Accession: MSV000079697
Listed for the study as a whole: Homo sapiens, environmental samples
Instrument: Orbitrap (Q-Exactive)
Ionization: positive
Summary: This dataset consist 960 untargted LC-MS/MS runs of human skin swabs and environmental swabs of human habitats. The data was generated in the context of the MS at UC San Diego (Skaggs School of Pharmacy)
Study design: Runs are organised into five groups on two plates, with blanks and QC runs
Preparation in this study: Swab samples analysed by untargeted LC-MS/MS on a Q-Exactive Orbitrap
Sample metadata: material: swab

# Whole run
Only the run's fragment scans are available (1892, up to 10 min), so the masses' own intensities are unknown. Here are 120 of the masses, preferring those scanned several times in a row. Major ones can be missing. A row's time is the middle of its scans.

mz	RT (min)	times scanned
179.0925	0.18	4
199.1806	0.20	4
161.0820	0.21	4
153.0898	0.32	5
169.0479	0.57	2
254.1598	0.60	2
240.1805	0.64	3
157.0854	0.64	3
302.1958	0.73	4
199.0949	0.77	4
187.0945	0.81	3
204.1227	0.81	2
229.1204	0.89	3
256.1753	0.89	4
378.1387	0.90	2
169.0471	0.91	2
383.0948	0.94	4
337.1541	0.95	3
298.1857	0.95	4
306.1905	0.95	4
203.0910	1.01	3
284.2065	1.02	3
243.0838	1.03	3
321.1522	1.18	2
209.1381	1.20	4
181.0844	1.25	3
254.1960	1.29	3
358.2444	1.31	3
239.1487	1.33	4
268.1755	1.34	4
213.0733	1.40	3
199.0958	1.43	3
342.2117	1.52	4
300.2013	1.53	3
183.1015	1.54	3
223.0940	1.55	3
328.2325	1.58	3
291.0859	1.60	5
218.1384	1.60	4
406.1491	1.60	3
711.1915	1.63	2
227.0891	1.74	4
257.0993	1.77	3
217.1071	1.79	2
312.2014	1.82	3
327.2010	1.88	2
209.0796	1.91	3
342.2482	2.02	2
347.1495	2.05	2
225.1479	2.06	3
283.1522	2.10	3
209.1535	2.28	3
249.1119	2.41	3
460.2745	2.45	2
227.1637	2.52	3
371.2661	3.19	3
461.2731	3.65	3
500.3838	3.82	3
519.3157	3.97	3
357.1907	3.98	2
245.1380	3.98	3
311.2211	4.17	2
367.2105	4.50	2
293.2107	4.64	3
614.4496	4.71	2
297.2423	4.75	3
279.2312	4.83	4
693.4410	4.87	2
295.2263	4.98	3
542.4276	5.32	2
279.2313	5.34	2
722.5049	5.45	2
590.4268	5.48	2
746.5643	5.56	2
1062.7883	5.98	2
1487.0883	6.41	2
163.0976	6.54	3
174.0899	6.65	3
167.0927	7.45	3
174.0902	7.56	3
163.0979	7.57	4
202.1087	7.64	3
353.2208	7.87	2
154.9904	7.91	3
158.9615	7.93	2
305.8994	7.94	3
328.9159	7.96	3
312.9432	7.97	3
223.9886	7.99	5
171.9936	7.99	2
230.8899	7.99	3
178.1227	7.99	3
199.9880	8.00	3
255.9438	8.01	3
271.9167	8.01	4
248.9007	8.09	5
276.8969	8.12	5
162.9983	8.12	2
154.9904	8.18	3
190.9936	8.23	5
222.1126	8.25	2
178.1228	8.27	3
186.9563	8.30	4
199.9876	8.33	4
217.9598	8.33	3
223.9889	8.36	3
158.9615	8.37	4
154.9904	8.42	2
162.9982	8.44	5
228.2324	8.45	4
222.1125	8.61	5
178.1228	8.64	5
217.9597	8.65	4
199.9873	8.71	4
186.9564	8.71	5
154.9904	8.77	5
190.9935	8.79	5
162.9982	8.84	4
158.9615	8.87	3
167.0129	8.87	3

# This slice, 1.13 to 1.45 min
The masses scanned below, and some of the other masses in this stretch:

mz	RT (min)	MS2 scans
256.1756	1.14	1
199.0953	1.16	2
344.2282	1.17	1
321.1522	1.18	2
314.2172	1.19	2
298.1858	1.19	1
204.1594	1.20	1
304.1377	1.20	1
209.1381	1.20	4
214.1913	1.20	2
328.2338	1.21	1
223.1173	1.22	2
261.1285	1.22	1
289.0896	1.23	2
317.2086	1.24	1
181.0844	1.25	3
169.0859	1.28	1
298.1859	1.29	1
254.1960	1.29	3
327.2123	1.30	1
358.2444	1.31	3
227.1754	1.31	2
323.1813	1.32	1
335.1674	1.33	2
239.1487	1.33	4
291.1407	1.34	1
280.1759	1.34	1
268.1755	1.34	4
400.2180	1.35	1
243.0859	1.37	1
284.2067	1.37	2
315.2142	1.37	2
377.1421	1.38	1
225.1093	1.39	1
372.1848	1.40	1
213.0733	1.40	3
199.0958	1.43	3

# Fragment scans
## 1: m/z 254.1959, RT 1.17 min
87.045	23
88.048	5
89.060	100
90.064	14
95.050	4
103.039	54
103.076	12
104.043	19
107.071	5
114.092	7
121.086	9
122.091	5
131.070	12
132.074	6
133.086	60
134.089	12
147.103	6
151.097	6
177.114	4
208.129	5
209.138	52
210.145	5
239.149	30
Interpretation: Peaks explained: 209.138 C9H21O5+, 131.070 C6H11O3+, 103.076 C5H11O2+, 103.039 C4H7O3+, 89.060 C4H9O2+, 87.045 C4H7O2+. C11H28NO5+; most likely C11H24O5 as [M+NH4]+. No structure assigned. Class: Organooxygen compounds.

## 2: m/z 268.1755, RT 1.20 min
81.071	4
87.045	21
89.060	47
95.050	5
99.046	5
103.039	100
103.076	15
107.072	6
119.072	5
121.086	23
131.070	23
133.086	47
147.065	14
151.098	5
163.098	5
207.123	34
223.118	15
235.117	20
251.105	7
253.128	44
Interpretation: C11H26NO6+; most likely C11H22O6 as [M+NH4]+. No structure assigned.

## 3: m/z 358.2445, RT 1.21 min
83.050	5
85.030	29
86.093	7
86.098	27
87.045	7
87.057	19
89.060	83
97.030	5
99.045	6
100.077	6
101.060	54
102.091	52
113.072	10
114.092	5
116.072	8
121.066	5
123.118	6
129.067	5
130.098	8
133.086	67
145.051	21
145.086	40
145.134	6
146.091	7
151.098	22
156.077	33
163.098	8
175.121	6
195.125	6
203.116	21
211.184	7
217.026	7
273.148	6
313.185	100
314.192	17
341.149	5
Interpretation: Tentative composition C15H36NO8+. This scan alone may not settle the call.

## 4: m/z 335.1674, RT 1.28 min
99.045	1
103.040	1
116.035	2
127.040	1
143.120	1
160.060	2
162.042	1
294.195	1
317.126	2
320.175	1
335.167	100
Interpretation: Composition C13H28NaO8+; not identified further. Another ion of the same compound would help confirm this.

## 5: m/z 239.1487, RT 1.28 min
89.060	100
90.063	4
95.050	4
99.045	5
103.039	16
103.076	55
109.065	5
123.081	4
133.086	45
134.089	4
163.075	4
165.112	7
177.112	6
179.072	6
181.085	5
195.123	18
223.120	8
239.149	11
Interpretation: [M+H]+ of C10H22O6, probably pentaethylene glycol, OCCOCCOCCOCCOCCO.
Chance of each structure for C10H22O6 [M+H]+:
pentaethylene glycol, OCCOCCOCCOCCOCCO (0.75)
other (0.25)

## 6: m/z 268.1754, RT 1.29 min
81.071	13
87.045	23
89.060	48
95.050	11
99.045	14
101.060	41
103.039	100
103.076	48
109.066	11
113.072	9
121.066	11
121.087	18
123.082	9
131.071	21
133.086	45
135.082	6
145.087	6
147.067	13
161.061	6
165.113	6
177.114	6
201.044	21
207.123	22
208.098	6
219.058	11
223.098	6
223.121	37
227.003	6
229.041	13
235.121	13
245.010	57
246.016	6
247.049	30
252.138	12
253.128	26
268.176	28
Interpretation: Fragments: 103.076 C5H11O2+, 103.039 C4H7O3+, 101.060 C5H9O2+, 89.060 C4H9O2+. Tentative composition C11H26NO6+.

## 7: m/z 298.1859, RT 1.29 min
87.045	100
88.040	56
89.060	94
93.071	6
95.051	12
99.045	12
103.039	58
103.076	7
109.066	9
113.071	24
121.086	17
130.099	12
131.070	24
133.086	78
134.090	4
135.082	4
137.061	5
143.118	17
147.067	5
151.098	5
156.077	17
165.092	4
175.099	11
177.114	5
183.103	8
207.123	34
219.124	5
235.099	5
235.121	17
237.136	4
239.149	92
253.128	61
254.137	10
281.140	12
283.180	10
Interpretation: Tentative composition C12H28NO7+.

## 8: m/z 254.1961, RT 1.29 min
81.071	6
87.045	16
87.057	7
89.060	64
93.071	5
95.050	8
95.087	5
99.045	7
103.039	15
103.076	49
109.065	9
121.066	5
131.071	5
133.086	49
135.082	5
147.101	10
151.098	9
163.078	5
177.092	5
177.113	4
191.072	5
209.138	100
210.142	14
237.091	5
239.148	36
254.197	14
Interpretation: Tentative composition C11H28NO5+.

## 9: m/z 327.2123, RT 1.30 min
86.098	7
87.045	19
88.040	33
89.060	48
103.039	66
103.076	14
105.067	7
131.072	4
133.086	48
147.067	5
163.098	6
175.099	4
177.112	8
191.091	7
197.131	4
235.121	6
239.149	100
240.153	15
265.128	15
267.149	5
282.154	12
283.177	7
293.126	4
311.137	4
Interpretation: C13H31N2O7+; most likely C13H27NO7 as [M+NH4]+. No structure assigned.

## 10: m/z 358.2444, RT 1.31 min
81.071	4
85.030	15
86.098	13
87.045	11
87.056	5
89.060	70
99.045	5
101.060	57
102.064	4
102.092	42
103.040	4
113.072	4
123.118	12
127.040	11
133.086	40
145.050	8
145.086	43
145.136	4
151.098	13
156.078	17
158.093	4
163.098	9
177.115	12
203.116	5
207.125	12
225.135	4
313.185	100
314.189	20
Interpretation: Tentative composition C15H36NO8+. This scan alone may not settle the call.

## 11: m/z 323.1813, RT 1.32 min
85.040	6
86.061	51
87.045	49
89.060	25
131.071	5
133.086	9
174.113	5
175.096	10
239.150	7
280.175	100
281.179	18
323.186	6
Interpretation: Tentative formulas, best first: C13H27N2O7+ 0.47. Neutral losses: HNCO to 280.175. Small ions: 89.060 C4H9O2+, 87.045 C4H7O2+, 86.061 C4H8NO+, 85.040 C3H5N2O+. Possible markers: 89.060 (polyethylene glycol unit).

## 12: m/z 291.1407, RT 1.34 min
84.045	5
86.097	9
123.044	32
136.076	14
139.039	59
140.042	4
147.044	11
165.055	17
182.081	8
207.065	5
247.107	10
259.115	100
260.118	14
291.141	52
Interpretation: Tentative composition C11H24NaO7+. Another ion of the same compound would help confirm this.

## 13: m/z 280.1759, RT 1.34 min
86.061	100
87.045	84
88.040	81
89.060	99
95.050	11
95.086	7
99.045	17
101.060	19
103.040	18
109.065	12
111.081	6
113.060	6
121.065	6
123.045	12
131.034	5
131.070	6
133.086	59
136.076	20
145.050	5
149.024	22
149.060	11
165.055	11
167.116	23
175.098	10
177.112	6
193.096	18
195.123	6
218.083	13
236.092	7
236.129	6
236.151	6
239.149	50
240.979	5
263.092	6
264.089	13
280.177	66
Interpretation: Tentative composition C12H26NO6+. Another ion of the same compound would help confirm this.

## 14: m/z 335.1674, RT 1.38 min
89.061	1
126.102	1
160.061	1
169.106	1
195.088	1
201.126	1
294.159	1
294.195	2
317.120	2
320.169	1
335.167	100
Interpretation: Composition C13H28NaO8+; not identified further. Another ion of the same compound would help confirm this.

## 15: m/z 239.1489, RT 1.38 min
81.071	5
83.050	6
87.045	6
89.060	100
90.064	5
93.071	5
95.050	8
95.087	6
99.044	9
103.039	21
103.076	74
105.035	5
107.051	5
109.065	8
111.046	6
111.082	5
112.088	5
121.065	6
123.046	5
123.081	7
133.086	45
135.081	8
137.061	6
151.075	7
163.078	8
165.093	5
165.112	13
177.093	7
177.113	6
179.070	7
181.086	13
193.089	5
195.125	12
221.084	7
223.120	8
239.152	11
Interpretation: C10H23O6+; most likely C10H22O6 as [M+H]+. No structure assigned.
Chance of each structure for C10H22O6 [M+H]+:
pentaethylene glycol, OCCOCCOCCOCCOCCO (0.43)
other (0.57)

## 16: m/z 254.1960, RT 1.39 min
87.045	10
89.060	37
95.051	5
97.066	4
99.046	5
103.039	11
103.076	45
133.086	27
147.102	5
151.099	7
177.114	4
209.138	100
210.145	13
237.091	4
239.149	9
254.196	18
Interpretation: C11H28NO5+; most likely C11H24O5 as [M+NH4]+. No structure assigned. Class: Organooxygen compounds.
Chance of each structure for C11H24O5 [M+NH4]+:
1-[2-[2-(2-ethoxyethoxy)ethoxy]ethoxy]-2-methoxyethane, CCOCCOCCOCCOCCOC (0.21)
other (0.79)

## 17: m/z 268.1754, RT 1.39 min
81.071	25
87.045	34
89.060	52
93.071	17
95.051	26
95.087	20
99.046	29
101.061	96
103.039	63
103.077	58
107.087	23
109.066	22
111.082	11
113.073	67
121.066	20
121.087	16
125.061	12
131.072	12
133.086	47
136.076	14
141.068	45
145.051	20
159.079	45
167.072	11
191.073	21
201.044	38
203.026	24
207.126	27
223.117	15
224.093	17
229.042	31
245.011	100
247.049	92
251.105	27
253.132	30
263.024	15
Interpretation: Tentative composition C11H26NO6+. This scan alone may not settle the call. Much of the strong signal is not assigned to this ion.

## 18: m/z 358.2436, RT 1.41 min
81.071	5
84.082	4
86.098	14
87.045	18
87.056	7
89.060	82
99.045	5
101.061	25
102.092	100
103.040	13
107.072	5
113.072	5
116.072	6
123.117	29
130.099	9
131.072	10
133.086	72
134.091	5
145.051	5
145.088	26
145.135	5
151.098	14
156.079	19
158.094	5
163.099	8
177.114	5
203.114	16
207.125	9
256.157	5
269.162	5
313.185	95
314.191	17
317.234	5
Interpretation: Tentative composition C15H36NO8+. This scan alone may not settle the call.

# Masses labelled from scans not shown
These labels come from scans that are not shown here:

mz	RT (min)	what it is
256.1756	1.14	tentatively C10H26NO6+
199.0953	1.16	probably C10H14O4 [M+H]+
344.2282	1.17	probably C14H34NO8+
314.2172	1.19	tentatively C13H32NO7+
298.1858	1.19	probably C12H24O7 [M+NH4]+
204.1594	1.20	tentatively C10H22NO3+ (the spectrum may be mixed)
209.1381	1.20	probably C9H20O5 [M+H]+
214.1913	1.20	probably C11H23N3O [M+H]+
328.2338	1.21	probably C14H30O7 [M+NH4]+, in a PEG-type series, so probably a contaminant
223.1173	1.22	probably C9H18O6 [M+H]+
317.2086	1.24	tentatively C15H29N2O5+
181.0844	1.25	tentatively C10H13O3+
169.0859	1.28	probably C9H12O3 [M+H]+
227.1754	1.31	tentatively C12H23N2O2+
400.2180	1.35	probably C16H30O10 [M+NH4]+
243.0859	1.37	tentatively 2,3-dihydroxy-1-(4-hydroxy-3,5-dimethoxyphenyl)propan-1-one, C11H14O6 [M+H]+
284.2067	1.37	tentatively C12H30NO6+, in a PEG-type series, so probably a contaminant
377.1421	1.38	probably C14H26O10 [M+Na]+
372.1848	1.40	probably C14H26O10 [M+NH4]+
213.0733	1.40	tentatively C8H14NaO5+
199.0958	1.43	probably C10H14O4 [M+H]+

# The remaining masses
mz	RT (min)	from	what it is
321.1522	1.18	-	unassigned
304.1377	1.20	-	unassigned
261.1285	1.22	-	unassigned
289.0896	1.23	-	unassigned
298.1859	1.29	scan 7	tentatively C12H28NO7+
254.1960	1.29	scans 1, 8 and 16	probably C11H24O5 [M+NH4]+
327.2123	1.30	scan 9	probably C13H27NO7 [M+NH4]+
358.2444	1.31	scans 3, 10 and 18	tentatively C15H36NO8+
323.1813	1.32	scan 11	unassigned
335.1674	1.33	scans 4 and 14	probably C13H28NaO8+
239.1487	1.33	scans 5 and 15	likely pentaethylene glycol, C10H22O6 [M+H]+, usually a lab contaminant
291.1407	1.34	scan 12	tentatively C11H24NaO7+
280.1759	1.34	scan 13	tentatively C12H26NO6+
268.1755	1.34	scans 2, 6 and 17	probably C11H22O6 [M+NH4]+
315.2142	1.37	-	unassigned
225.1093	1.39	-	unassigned